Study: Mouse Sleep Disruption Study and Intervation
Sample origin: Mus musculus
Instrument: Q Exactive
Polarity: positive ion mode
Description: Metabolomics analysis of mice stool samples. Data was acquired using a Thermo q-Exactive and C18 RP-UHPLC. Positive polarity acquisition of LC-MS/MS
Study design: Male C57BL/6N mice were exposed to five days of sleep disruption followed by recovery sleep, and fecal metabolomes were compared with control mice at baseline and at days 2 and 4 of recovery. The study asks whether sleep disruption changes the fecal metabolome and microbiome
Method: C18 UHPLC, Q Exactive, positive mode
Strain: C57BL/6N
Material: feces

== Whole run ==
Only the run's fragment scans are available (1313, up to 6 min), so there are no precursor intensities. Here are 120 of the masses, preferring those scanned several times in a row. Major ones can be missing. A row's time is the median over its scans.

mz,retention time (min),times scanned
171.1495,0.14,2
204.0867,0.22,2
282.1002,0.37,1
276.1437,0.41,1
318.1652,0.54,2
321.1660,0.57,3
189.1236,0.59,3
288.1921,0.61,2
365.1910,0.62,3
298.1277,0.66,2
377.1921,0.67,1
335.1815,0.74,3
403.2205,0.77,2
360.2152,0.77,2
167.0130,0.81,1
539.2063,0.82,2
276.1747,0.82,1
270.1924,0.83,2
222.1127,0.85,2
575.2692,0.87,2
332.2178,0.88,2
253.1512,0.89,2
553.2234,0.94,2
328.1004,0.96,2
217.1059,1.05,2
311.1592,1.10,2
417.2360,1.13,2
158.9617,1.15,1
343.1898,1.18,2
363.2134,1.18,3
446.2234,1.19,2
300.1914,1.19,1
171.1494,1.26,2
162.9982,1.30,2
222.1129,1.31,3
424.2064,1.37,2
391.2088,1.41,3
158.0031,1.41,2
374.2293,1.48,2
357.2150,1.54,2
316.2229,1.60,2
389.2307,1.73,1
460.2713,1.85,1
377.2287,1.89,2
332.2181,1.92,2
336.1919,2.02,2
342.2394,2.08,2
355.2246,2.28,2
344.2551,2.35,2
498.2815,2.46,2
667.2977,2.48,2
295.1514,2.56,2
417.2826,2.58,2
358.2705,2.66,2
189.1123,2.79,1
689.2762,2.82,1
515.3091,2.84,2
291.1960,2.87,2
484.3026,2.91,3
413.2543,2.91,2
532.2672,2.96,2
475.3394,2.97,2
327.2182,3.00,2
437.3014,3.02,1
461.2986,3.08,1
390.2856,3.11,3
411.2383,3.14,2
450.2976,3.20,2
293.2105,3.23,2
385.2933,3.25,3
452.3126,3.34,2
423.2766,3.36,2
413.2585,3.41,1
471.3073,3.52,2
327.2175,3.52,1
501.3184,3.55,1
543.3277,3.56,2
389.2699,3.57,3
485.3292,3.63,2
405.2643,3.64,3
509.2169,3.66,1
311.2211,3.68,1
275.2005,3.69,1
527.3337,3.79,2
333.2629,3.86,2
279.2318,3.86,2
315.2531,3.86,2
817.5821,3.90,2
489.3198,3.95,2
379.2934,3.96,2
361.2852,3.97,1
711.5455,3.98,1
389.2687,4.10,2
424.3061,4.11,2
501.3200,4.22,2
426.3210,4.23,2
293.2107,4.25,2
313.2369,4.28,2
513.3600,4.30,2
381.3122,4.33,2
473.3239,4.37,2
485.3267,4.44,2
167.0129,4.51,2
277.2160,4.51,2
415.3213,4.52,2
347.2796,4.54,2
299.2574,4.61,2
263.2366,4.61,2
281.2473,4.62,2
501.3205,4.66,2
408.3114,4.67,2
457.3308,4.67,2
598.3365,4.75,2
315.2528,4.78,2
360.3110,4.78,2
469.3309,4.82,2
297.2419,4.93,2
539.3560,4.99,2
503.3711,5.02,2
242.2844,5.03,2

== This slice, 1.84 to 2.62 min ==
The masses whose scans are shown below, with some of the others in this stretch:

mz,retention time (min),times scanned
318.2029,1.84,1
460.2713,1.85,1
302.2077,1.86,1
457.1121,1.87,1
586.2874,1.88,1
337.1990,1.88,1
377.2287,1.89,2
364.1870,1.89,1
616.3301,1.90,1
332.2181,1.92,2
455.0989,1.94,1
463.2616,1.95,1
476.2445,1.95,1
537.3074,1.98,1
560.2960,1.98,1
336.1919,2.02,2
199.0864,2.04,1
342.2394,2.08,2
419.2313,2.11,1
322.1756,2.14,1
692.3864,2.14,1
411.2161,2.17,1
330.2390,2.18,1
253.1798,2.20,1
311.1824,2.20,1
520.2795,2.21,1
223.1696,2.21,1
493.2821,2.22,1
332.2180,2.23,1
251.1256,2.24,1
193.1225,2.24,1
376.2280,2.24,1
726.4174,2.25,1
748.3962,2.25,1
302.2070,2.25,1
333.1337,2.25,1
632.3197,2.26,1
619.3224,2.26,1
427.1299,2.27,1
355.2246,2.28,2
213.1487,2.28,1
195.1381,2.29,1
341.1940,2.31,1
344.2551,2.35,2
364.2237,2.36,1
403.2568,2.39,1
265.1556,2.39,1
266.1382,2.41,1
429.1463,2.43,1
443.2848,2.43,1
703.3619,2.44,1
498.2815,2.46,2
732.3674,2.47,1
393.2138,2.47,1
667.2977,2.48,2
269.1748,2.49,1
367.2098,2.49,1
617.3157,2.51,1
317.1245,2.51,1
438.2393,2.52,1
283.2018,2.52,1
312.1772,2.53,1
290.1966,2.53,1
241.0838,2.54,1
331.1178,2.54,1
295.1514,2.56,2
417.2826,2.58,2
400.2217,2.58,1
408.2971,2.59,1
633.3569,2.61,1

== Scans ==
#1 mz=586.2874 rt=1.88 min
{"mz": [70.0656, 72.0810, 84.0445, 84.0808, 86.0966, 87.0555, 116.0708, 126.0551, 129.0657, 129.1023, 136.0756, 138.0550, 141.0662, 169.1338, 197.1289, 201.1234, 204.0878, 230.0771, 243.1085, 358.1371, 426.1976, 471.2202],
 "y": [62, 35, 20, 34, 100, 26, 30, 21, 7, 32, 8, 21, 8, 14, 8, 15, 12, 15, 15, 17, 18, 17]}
Fragments with one fitting formula: 129.0657 C5H9N2O2+, 116.0708 C5H10NO2+, 87.0555 C3H7N2O+, 86.0966 C5H12N+, 84.0808 C5H10N+, 84.0445 C4H6NO+, 72.0810 C4H10N+, 70.0656 C4H8N+. Possible markers: 86.0966 (leucine or isoleucine immonium), 84.0808 (lysine or pipecolate immonium), 84.0445 (glutamate or glutamine fragment).

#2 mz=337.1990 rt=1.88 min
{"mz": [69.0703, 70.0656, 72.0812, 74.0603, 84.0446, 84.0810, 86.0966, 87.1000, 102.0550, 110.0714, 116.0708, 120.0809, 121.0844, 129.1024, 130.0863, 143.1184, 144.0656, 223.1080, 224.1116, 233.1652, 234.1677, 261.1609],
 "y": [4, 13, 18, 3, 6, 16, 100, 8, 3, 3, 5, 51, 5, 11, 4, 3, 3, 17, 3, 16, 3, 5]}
Fragments with one fitting formula: 120.0809 C8H10N+, 86.0966 C5H12N+, 84.0810 C5H10N+, 84.0446 C4H6NO+, 72.0812 C4H10N+, 70.0656 C4H8N+. Possible markers: 120.0809 (phenylalanine immonium), 86.0966 (leucine or isoleucine immonium), 84.0810 (lysine or pipecolate immonium).

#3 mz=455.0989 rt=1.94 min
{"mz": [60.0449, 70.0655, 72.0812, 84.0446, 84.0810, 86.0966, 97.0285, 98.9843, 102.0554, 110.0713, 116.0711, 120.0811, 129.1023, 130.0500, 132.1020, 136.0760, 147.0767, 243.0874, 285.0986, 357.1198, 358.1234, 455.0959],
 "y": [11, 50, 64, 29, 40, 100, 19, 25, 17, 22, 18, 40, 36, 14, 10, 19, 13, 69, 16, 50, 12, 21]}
Fragments with one fitting formula: 130.0500 C5H8NO3+, 120.0811 C8H10N+, 116.0711 C5H10NO2+, 102.0554 C4H8NO2+, 86.0966 C5H12N+, 84.0810 C5H10N+, 84.0446 C4H6NO+, 72.0812 C4H10N+, 70.0655 C4H8N+, 60.0449 C2H6NO+. Possible markers: 120.0811 (phenylalanine immonium), 86.0966 (leucine or isoleucine immonium), 84.0810 (lysine or pipecolate immonium). Formula candidates: C17H20N4O9P+ 0.12.

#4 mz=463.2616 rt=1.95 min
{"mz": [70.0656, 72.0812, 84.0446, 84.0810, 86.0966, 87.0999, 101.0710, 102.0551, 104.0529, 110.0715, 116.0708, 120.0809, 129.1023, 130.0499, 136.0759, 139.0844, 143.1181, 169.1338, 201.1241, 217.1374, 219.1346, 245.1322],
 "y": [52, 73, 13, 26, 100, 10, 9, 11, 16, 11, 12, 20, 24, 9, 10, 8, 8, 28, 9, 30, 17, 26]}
Likely formula C20H38N4O6S ([M+H]+, ion C20H39N4O6S+). Estimated probability 0.84.
Chance of each structure for C20H38N4O6S [M+H]+:
  9% CCC(C)C(N)C(=O)NC(CCSC)C(=O)NC(C(=O)NC(C(=O)O)C(C)C)C(C)O (in silico)
  3% CSCCC(NC(=O)C(N)CC(C)C)C(=O)NC(C(=O)NC(C(=O)O)C(C)C)C(C)O (in silico)
  88% none of these
Fragment ions:
  70.0656 C4H8N+
  72.0812 C4H10N+
  84.0446 C4H6NO+
  84.0810 C5H10N+
  86.0966 C5H12N+
  101.0710 C4H9N2O+
  102.0551 C4H8NO2+
  104.0529 C4H10NS+
  110.0715 C5H8N3+
  116.0708 C5H10NO2+
  120.0809 C8H10N+
  129.1023 C6H13N2O+
  130.0499 C5H8NO3+
  136.0759 C8H10NO+
  143.1181 C7H15N2O+
  169.1338 C9H17N2O+
  201.1241 C9H17N2O3+
  217.1374 C10H21N2OS+
  219.1346 C9H19N2O4+

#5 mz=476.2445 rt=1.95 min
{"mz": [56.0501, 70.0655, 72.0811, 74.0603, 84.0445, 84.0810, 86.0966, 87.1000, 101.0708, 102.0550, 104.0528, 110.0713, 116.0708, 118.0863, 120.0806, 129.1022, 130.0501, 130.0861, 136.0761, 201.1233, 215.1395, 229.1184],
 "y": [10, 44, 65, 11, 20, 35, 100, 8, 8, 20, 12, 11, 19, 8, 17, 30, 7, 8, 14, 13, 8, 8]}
Fragments with one fitting formula: 136.0761 C8H10NO+, 130.0501 C5H8NO3+, 120.0806 C8H10N+, 118.0863 C5H12NO2+, 116.0708 C5H10NO2+, 102.0550 C4H8NO2+, 101.0708 C4H9N2O+, 86.0966 C5H12N+, 84.0810 C5H10N+, 84.0445 C4H6NO+, 74.0603 C3H8NO+, 72.0811 C4H10N+, 70.0655 C4H8N+, 56.0501 C3H6N+. Possible markers: 120.0806 (phenylalanine immonium), 86.0966 (leucine or isoleucine immonium), 84.0810 (lysine or pipecolate immonium).

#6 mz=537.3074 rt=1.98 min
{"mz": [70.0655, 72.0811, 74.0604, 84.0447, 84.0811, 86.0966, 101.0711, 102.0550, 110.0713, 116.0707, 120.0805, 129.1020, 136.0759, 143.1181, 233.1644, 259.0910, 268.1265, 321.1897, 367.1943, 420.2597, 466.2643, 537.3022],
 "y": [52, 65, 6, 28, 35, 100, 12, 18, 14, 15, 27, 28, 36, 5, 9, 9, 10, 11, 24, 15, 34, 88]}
Fragments with one fitting formula: 120.0805 C8H10N+, 116.0707 C5H10NO2+, 102.0550 C4H8NO2+, 101.0711 C4H9N2O+, 86.0966 C5H12N+, 84.0811 C5H10N+, 84.0447 C4H6NO+, 74.0604 C3H8NO+, 72.0811 C4H10N+, 70.0655 C4H8N+. Possible markers: 120.0805 (phenylalanine immonium), 86.0966 (leucine or isoleucine immonium), 84.0811 (lysine or pipecolate immonium).

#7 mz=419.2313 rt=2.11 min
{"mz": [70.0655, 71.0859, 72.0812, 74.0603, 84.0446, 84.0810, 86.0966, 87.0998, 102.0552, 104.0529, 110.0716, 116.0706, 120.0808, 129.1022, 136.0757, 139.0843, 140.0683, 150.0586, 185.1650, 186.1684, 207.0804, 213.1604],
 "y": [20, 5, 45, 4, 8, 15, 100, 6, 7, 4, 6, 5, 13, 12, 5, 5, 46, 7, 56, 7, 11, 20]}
Fragments with one fitting formula: 120.0808 C8H10N+, 116.0706 C5H10NO2+, 102.0552 C4H8NO2+, 86.0966 C5H12N+, 84.0810 C5H10N+, 84.0446 C4H6NO+, 72.0812 C4H10N+, 71.0859 C5H11+, 70.0655 C4H8N+. Possible markers: 86.0966 (leucine or isoleucine immonium), 84.0810 (lysine or pipecolate immonium), 70.0655 (proline immonium).

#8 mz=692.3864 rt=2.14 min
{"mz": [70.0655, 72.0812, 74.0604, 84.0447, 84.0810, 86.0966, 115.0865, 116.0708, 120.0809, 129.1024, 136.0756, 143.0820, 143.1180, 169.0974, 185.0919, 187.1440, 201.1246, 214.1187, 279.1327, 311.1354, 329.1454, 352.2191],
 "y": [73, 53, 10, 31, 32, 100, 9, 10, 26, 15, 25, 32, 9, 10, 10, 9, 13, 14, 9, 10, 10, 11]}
Fragments with one fitting formula: 120.0809 C8H10N+, 116.0708 C5H10NO2+, 115.0865 C5H11N2O+, 86.0966 C5H12N+, 84.0810 C5H10N+, 84.0447 C4H6NO+, 74.0604 C3H8NO+, 72.0812 C4H10N+, 70.0655 C4H8N+. Possible markers: 120.0809 (phenylalanine immonium), 86.0966 (leucine or isoleucine immonium), 84.0810 (lysine or pipecolate immonium).

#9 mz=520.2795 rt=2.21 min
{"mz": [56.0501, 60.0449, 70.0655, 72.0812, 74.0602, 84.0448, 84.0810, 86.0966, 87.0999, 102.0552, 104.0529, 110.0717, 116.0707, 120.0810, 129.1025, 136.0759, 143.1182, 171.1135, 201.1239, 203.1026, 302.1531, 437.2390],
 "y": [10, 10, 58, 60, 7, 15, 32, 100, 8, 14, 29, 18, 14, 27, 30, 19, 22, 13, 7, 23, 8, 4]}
Best ion formula, uncertain: C25H38N5O7+. The call may need more than this one scan. Estimated probability 0.53.
Fragment ions:
  56.0501 C3H6N+
  60.0449 C2H6NO+
  70.0655 C4H8N+
  72.0812 C4H10N+
  74.0602 C3H8NO+
  84.0448 C4H6NO+
  84.0810 C5H10N+
  86.0966 C5H12N+
  102.0552 C4H8NO2+
  110.0717 C5H8N3+
  116.0707 C5H10NO2+
  120.0810 C8H10N+
  129.1025 C6H13N2O+
  136.0759 C8H10NO+
  143.1182 C7H15N2O+
  171.1135 C8H15N2O2+
  201.1239 C9H17N2O3+
  203.1026 C8H15N2O4+
  437.2390 C21H33N4O6+ (C4H5NO lost)

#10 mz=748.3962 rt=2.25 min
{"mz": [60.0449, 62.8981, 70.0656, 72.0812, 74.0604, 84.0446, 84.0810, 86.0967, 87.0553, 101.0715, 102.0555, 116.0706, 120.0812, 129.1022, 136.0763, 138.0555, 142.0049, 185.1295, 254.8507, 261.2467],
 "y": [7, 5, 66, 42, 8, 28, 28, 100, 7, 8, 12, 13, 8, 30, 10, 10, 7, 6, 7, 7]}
Fragments with one fitting formula: 138.0555 C7H8NO2+, 136.0763 C8H10NO+, 120.0812 C8H10N+, 116.0706 C5H10NO2+, 102.0555 C4H8NO2+, 101.0715 C4H9N2O+, 87.0553 C3H7N2O+, 86.0967 C5H12N+, 84.0810 C5H10N+, 84.0446 C4H6NO+, 74.0604 C3H8NO+, 72.0812 C4H10N+, 70.0656 C4H8N+, 60.0449 C2H6NO+. Possible markers: 86.0967 (leucine or isoleucine immonium), 84.0810 (lysine or pipecolate immonium), 84.0446 (glutamate or glutamine fragment).

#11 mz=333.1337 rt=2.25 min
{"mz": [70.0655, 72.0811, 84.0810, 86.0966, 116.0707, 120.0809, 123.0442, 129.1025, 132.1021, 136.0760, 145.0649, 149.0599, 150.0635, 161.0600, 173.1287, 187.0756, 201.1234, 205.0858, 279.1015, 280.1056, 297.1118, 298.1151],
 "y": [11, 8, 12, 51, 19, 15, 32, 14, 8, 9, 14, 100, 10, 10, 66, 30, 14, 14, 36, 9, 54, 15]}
Neutral losses: 2 H2O to 297.1118, 3 H2O to 279.1015, C6H10O4 to 187.0756. Fragments with one fitting formula: 120.0809 C8H10N+, 116.0707 C5H10NO2+, 86.0966 C5H12N+, 84.0810 C5H10N+, 72.0811 C4H10N+, 70.0655 C4H8N+. Possible markers: 120.0809 (phenylalanine immonium), 86.0966 (leucine or isoleucine immonium).

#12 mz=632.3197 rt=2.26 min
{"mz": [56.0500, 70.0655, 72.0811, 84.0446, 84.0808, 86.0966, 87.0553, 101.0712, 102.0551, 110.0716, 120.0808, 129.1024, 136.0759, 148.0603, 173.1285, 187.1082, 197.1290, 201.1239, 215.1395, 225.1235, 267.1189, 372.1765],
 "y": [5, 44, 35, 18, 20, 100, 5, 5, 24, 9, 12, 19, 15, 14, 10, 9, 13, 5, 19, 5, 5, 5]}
Fragments with one fitting formula: 120.0808 C8H10N+, 102.0551 C4H8NO2+, 101.0712 C4H9N2O+, 86.0966 C5H12N+, 84.0808 C5H10N+, 84.0446 C4H6NO+, 72.0811 C4H10N+, 70.0655 C4H8N+, 56.0500 C3H6N+. Possible markers: 86.0966 (leucine or isoleucine immonium), 84.0808 (lysine or pipecolate immonium), 84.0446 (glutamate or glutamine fragment).

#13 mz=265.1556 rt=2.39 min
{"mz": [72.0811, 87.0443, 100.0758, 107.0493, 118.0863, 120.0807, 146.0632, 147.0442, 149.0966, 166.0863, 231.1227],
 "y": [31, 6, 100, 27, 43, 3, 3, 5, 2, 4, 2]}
Likely formula C14H20N2O3 ([M+H]+, ion C14H21N2O3+). Estimated probability 0.93.
Chance of each structure for C14H20N2O3 [M+H]+:
  37% Valylphenylalanine, CC(C)C(N)C(=O)NC(Cc1ccccc1)C(=O)O
  63% none of these
Fragment ions:
  72.0811 C4H10N+
  87.0443 C4H7O2+
  100.0758 C5H10NO+
  107.0493 C7H7O+
  118.0863 C5H12NO2+
  147.0442 C9H7O2+
  166.0863 C9H12NO2+ (C5H9NO lost)

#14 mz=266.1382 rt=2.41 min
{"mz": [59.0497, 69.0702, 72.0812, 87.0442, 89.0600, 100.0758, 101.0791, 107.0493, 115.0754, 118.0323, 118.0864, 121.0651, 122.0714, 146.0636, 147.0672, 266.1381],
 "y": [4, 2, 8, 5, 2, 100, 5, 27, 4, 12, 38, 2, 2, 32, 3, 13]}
Ion formula C14H20NO4+; adduct and structure open. Estimated probability 1.00.
Fragment ions:
  72.0812 C4H10N+
  87.0442 C4H7O2+
  100.0758 C5H10NO+
  107.0493 C7H7O+
  115.0754 C6H11O2+
  118.0864 C5H12NO2+
  266.1381 C14H20NO4+ precursor

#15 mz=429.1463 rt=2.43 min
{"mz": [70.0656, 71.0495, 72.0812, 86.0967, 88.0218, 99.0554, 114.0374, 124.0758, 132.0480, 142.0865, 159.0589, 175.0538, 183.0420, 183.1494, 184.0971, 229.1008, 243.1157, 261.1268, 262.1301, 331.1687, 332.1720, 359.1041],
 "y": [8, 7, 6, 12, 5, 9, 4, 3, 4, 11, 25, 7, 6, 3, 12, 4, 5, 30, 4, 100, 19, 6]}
Likely formula C15H29N2O8PS ([M+H]+, ion C15H30N2O8PS+). Estimated probability 0.95.
Chance of each structure for C15H29N2O8PS [M+H]+:
  48% butanoyl-4'-phosphopantetheine, CCCC(=O)SCCNC(=O)CCNC(=O)C(O)C(C)(C)COP(=O)(O)O
  52% none of these
Fragment ions:
  70.0656 C4H8N+
  71.0495 C4H7O+
  72.0812 C4H10N+
  86.0967 C5H12N+
  88.0218 C3H6NS+
  99.0554 C4H7N2O+
  114.0374 C5H8NS+
  132.0480 C5H10NOS+
  142.0865 C7H12NO2+
  159.0589 C6H11N2OS+
  183.0420 C5H12O5P+
  184.0971 C9H14NO3+
  229.1008 C10H17N2O2S+
  331.1687 C15H27N2O4S+ (H3PO4 lost)
  359.1041 C11H24N2O7PS+ (C4H6O lost)

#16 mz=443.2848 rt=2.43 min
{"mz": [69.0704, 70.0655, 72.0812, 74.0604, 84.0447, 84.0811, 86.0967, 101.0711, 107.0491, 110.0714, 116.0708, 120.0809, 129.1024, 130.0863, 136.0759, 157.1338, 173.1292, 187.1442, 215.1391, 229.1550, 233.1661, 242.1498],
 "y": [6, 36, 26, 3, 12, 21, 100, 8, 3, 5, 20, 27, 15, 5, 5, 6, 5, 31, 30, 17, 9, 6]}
Likely formula C21H38N4O6 ([M+H]+, ion C21H39N4O6+). Estimated probability 0.95.
Fragment ions:
  69.0704 C5H9+
  70.0655 C4H8N+
  72.0812 C4H10N+
  84.0447 C4H6NO+
  84.0811 C5H10N+
  86.0967 C5H12N+
  101.0711 C4H9N2O+
  110.0714 C5H8N3+
  116.0708 C5H10NO2+
  120.0809 C8H10N+
  129.1024 C6H13N2O+
  130.0863 C6H12NO2+
  136.0759 C8H10NO+
  157.1338 C8H17N2O+
  173.1292 C8H17N2O2+
  187.1442 C9H19N2O2+
  215.1391 C10H19N2O3+
  229.1550 C11H21N2O3+
  233.1661 C14H21N2O+
  242.1498 C11H20N3O3+

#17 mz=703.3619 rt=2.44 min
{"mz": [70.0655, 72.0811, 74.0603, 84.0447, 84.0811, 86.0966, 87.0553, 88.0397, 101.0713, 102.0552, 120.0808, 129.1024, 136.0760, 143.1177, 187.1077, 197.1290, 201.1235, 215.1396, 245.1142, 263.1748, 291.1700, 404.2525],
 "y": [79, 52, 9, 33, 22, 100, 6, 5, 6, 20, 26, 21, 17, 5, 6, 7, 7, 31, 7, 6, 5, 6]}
Fragments with one fitting formula: 120.0808 C8H10N+, 102.0552 C4H8NO2+, 101.0713 C4H9N2O+, 88.0397 C3H6NO2+, 87.0553 C3H7N2O+, 86.0966 C5H12N+, 84.0811 C5H10N+, 84.0447 C4H6NO+, 74.0603 C3H8NO+, 72.0811 C4H10N+, 70.0655 C4H8N+. Possible markers: 120.0808 (phenylalanine immonium), 86.0966 (leucine or isoleucine immonium), 84.0811 (lysine or pipecolate immonium).

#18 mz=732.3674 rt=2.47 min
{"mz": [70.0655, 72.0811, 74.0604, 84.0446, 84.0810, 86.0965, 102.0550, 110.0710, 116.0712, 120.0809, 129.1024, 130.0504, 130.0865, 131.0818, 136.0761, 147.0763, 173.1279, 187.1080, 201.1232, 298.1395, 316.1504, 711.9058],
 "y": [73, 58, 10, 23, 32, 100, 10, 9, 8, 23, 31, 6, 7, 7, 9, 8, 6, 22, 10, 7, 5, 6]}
Fragments with one fitting formula: 147.0763 C5H11N2O3+, 130.0504 C5H8NO3+, 120.0809 C8H10N+, 116.0712 C5H10NO2+, 110.0710 C5H8N3+, 102.0550 C4H8NO2+, 86.0965 C5H12N+, 84.0810 C5H10N+, 84.0446 C4H6NO+, 74.0604 C3H8NO+, 72.0811 C4H10N+, 70.0655 C4H8N+. Possible markers: 120.0809 (phenylalanine immonium), 86.0965 (leucine or isoleucine immonium), 84.0810 (lysine or pipecolate immonium).

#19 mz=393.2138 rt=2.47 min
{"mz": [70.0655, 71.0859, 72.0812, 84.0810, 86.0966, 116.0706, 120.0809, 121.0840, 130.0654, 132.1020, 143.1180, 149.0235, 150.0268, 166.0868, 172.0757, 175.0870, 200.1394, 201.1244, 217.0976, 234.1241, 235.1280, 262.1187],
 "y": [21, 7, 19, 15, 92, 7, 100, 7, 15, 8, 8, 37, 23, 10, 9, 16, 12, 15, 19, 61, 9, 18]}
Likely formula C19H28N4O5 ([M+H]+, ion C19H29N4O5+). Estimated probability 0.95.
Fragment ions:
  70.0655 C4H8N+
  71.0859 C5H11+
  72.0812 C4H10N+
  84.0810 C5H10N+
  86.0966 C5H12N+
  116.0706 C5H10NO2+
  120.0809 C8H10N+
  130.0654 C9H8N+
  132.1020 C6H14NO2+
  143.1180 C7H15N2O+
  149.0235 C8H5O3+
  166.0868 C9H12NO2+
  172.0757 C11H10NO+
  175.0870 C10H11N2O+
  200.1394 C9H18N3O2+
  201.1244 C9H17N2O3+
  217.0976 C12H13N2O2+
  234.1241 C12H16N3O2+
  262.1187 C13H16N3O3+

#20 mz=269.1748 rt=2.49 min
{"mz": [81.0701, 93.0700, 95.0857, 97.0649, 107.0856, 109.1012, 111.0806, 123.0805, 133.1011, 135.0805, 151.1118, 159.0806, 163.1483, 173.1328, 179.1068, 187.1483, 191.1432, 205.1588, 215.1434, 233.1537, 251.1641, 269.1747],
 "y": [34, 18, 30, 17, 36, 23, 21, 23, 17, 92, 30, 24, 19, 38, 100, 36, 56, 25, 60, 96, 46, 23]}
Likely formula C15H24O4 ([M+H]+, ion C15H25O4+). Estimated probability 0.87.
Chance of each structure for C15H24O4 [M+H]+:
  10% Deoxydihydro-artemisinin, CC1CCC2C(C)C(O)OC3OC4(C)CCC1C32O4
  3% CC1CCC2C(C)COC3OC4(C)CCC1C32OO4
  87% none of these
Fragment ions:
  81.0701 C6H9+
  93.0700 C7H9+
  95.0857 C7H11+
  97.0649 C6H9O+
  107.0856 C8H11+
  109.1012 C8H13+
  111.0806 C7H11O+
  123.0805 C8H11O+
  133.1011 C10H13+
  135.0805 C9H11O+
  151.1118 C10H15O+
  163.1483 C12H19+
  173.1328 C13H17+
  179.1068 C11H15O2+ (C4H10O2 lost)
  187.1483 C14H19+
  191.1432 C13H19O+ (C2H6O3 lost)
  205.1588 C14H21O+ (CH2O2 + H2O lost)
  215.1434 C15H19O+ (3 H2O lost)
  233.1537 C15H21O2+ (2 H2O lost)
  251.1641 C15H23O3+ (H2O lost)
  269.1747 C15H25O4+ precursor

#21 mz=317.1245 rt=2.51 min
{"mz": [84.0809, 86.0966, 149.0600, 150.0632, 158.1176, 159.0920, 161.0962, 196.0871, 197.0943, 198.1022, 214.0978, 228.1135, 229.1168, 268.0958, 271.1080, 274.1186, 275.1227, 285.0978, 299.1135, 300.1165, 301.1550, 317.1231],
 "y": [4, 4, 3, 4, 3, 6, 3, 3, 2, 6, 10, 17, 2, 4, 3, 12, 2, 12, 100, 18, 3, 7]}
Likely formula C15H16N4O4 ([M+H]+, ion C15H17N4O4+). Estimated probability 0.93. Class: Pteridines and derivatives.
Fragment ions:
  159.0920 C10H11N2+
  198.1022 C12H12N3+
  214.0978 C12H12N3O+
  228.1135 C13H14N3O+ (C2H3NO3 lost)
  274.1186 C14H16N3O3+ (HNCO lost)
  285.0978 C14H13N4O3+ (CH4O lost)
  299.1135 C15H15N4O3+ (H2O lost)
  317.1231 C15H17N4O4+ precursor

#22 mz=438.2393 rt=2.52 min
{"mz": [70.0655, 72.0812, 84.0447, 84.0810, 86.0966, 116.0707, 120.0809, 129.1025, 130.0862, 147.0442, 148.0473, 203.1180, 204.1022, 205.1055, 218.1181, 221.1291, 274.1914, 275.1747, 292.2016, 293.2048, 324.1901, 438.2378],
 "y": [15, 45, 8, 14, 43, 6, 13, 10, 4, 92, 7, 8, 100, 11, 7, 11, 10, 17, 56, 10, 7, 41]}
Tentative: Dicoumaroyl Spermidine (C25H31N3O4, [M+H]+), O=C(C=Cc1ccc(O)cc1)NCCCCNCCCNC(=O)C=Cc1ccc(O)cc1, or a close isomer.
Fragment ions:
  72.0812 C4H10N+
  147.0442 C9H7O2+
  203.1180 C12H15N2O+
  204.1022 C12H14NO2+
  221.1291 C12H17N2O2+
  274.1914 C16H24N3O+
  275.1747 C16H23N2O2+
  292.2016 C16H26N3O2+
  438.2378 C25H32N3O4+ precursor

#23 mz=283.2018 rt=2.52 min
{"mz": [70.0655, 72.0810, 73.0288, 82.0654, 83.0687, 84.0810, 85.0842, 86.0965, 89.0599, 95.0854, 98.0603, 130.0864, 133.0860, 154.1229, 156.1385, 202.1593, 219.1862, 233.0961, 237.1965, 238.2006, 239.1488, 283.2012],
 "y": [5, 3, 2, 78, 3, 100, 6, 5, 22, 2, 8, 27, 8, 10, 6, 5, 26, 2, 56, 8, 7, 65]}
Ion formula C15H27N2O3+; adduct and structure open. Estimated probability 0.96. Class: Carboxylic acids and derivatives.
Fragment ions:
  70.0655 C4H8N+
  82.0654 C5H8N+
  84.0810 C5H10N+
  86.0965 C5H12N+
  98.0603 C5H8NO+
  130.0864 C6H12NO2+
  154.1229 C9H16NO+
  156.1385 C9H18NO+
  202.1593 C14H20N+
  219.1862 C14H23N2+ (CH2O2 + H2O lost)
  237.1965 C14H25N2O+ (CH2O2 lost)
  283.2012 C15H27N2O3+ precursor

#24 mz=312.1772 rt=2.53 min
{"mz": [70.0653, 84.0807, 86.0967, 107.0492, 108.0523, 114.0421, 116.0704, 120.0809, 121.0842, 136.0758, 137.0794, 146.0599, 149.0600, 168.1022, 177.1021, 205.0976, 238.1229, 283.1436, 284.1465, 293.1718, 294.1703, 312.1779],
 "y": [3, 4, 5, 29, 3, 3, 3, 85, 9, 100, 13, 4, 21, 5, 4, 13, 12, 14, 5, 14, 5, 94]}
Likely formula C14H27NO5 ([M+Na]+, ion C14H27NNaO5+). This ion alone may not settle the call. Estimated probability 0.91.
Fragment ions:
  86.0967 C5H12N+
  107.0492 C7H7O+
  120.0809 C8H10N+
  136.0758 C8H10NO+
  149.0600 C9H9O2+
  168.1022 C9H14NO2+
  312.1779 C14H27NNaO5+ precursor

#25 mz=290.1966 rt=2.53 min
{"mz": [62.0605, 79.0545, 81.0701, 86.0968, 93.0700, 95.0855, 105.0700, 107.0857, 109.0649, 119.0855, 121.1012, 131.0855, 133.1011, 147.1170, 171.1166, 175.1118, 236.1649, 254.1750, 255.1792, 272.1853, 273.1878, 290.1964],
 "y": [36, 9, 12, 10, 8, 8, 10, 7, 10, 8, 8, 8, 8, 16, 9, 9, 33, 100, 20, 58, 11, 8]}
Appears at about the same time as scan 24, and together they fit one molecule, C14H27NO5, as [M+Na]+ there and [M+H]+ here. That would make the ion C14H28NO5+.
Fragment ions:
  62.0605 C2H8NO+
  79.0545 C6H7+
  81.0701 C6H9+
  86.0968 C5H12N+
  93.0700 C7H9+
  95.0855 C7H11+
  105.0700 C8H9+
  107.0857 C8H11+
  109.0649 C7H9O+
  119.0855 C9H11+
  121.1012 C9H13+
  131.0855 C10H11+
  133.1011 C10H13+
  147.1170 C11H15+
  171.1166 C13H15+
  175.1118 C12H15O+
  236.1649 C14H22NO2+ (3 H2O lost)
  254.1750 C14H24NO3+ (2 H2O lost)
  272.1853 C14H26NO4+ (H2O lost)
  290.1964 C14H28NO5+ precursor

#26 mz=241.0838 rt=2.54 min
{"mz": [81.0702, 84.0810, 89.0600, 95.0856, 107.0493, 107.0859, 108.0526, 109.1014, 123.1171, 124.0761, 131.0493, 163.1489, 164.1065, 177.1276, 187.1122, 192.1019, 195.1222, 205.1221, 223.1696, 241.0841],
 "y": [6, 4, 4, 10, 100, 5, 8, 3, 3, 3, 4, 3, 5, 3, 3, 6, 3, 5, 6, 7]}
Best ion formula, uncertain: C13H14NaO3+. Estimated probability 0.55.
Fragment ions:
  81.0702 C6H9+
  95.0856 C7H11+
  107.0493 C7H7O+
  107.0859 C8H11+
  241.0841 C13H14NaO3+ precursor

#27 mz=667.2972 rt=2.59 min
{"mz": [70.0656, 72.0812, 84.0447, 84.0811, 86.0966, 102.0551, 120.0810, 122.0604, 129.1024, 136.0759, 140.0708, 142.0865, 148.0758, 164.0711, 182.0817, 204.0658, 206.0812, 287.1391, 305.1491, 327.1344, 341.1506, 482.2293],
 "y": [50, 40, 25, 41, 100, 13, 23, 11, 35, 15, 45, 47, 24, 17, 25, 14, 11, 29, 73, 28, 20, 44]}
Likely formula C34H42N4O10 ([M+H]+, ion C34H43N4O10+). A better scan would help confirm this. Estimated probability 0.72.
Fragment ions:
  70.0656 C4H8N+
  72.0812 C4H10N+
  84.0447 C4H6NO+
  84.0811 C5H10N+
  86.0966 C5H12N+
  102.0551 C4H8NO2+
  120.0810 C8H10N+
  122.0604 C7H8NO+
  129.1024 C6H13N2O+
  136.0759 C8H10NO+
  140.0708 C7H10NO2+
  142.0865 C7H12NO2+
  148.0758 C9H10NO+
  164.0711 C9H10NO2+
  182.0817 C9H12NO3+
  204.0658 C11H10NO3+
  206.0812 C11H12NO3+
  287.1391 C16H19N2O3+
  305.1491 C16H21N2O4+
  327.1344 C18H19N2O4+
  341.1506 C19H21N2O4+
  482.2293 C26H32N3O6+

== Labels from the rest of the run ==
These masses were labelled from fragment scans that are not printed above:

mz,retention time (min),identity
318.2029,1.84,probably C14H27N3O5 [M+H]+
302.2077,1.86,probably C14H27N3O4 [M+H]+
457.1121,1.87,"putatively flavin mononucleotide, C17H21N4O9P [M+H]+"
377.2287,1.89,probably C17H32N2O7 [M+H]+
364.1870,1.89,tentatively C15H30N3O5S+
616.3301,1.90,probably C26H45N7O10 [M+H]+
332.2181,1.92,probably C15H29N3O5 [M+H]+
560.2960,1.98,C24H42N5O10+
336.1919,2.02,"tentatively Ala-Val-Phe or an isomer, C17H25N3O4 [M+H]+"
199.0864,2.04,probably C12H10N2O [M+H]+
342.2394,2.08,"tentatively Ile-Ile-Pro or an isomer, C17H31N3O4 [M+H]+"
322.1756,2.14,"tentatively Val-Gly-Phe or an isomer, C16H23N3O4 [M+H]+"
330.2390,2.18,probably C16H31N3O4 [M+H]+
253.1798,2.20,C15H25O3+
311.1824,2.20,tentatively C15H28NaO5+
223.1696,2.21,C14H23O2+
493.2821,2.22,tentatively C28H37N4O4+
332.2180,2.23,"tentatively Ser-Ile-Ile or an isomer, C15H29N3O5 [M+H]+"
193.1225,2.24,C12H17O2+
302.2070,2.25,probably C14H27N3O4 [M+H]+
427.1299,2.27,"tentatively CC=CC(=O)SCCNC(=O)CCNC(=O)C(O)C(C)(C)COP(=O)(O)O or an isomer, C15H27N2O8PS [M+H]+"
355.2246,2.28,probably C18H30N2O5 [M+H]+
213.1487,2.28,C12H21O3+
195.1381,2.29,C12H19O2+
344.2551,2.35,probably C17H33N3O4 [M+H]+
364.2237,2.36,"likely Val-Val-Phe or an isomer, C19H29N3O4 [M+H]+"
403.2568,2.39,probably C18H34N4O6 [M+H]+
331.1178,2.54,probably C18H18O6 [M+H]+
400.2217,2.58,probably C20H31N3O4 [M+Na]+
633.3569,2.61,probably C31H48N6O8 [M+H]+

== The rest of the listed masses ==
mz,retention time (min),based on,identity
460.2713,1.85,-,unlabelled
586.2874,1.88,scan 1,unlabelled
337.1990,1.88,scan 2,unlabelled
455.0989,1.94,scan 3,unlabelled
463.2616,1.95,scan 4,probably C20H38N4O6S [M+H]+
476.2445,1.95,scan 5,unlabelled
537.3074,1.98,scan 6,unlabelled
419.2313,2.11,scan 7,unlabelled
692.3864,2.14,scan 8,unlabelled
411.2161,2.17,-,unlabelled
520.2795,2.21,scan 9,tentatively C25H38N5O7+
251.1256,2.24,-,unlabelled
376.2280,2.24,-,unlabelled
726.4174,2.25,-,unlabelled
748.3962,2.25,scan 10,unlabelled
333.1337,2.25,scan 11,unlabelled
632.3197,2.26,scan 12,unlabelled
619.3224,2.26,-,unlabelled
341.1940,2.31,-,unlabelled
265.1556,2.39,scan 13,probably C14H20N2O3 [M+H]+
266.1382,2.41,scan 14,C14H20NO4+
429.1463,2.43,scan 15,probably C15H29N2O8PS [M+H]+
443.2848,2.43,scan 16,probably C21H38N4O6 [M+H]+
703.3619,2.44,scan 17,unlabelled
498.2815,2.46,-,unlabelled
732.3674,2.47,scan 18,unlabelled
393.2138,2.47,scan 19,probably C19H28N4O5 [M+H]+
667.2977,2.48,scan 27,probably C34H42N4O10 [M+H]+
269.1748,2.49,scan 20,probably C15H24O4 [M+H]+
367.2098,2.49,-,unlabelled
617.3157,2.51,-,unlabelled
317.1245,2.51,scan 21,probably C15H16N4O4 [M+H]+
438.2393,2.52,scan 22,"tentatively Dicoumaroyl Spermidine or an isomer, C25H31N3O4 [M+H]+"
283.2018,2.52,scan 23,C15H27N2O3+
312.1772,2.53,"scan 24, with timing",probably [M+Na]+ of the molecule that gives 290.1966 (C14H27NO5)
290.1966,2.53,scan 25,probably C14H27NO5 [M+H]+
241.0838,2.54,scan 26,tentatively C13H14NaO3+
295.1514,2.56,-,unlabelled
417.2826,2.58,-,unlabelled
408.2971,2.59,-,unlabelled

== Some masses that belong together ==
- At 2.53 min, 2 masses probably come from one molecule, C14H27NO5: 290.1966 [M+H]+ and 312.1772 [M+Na]+.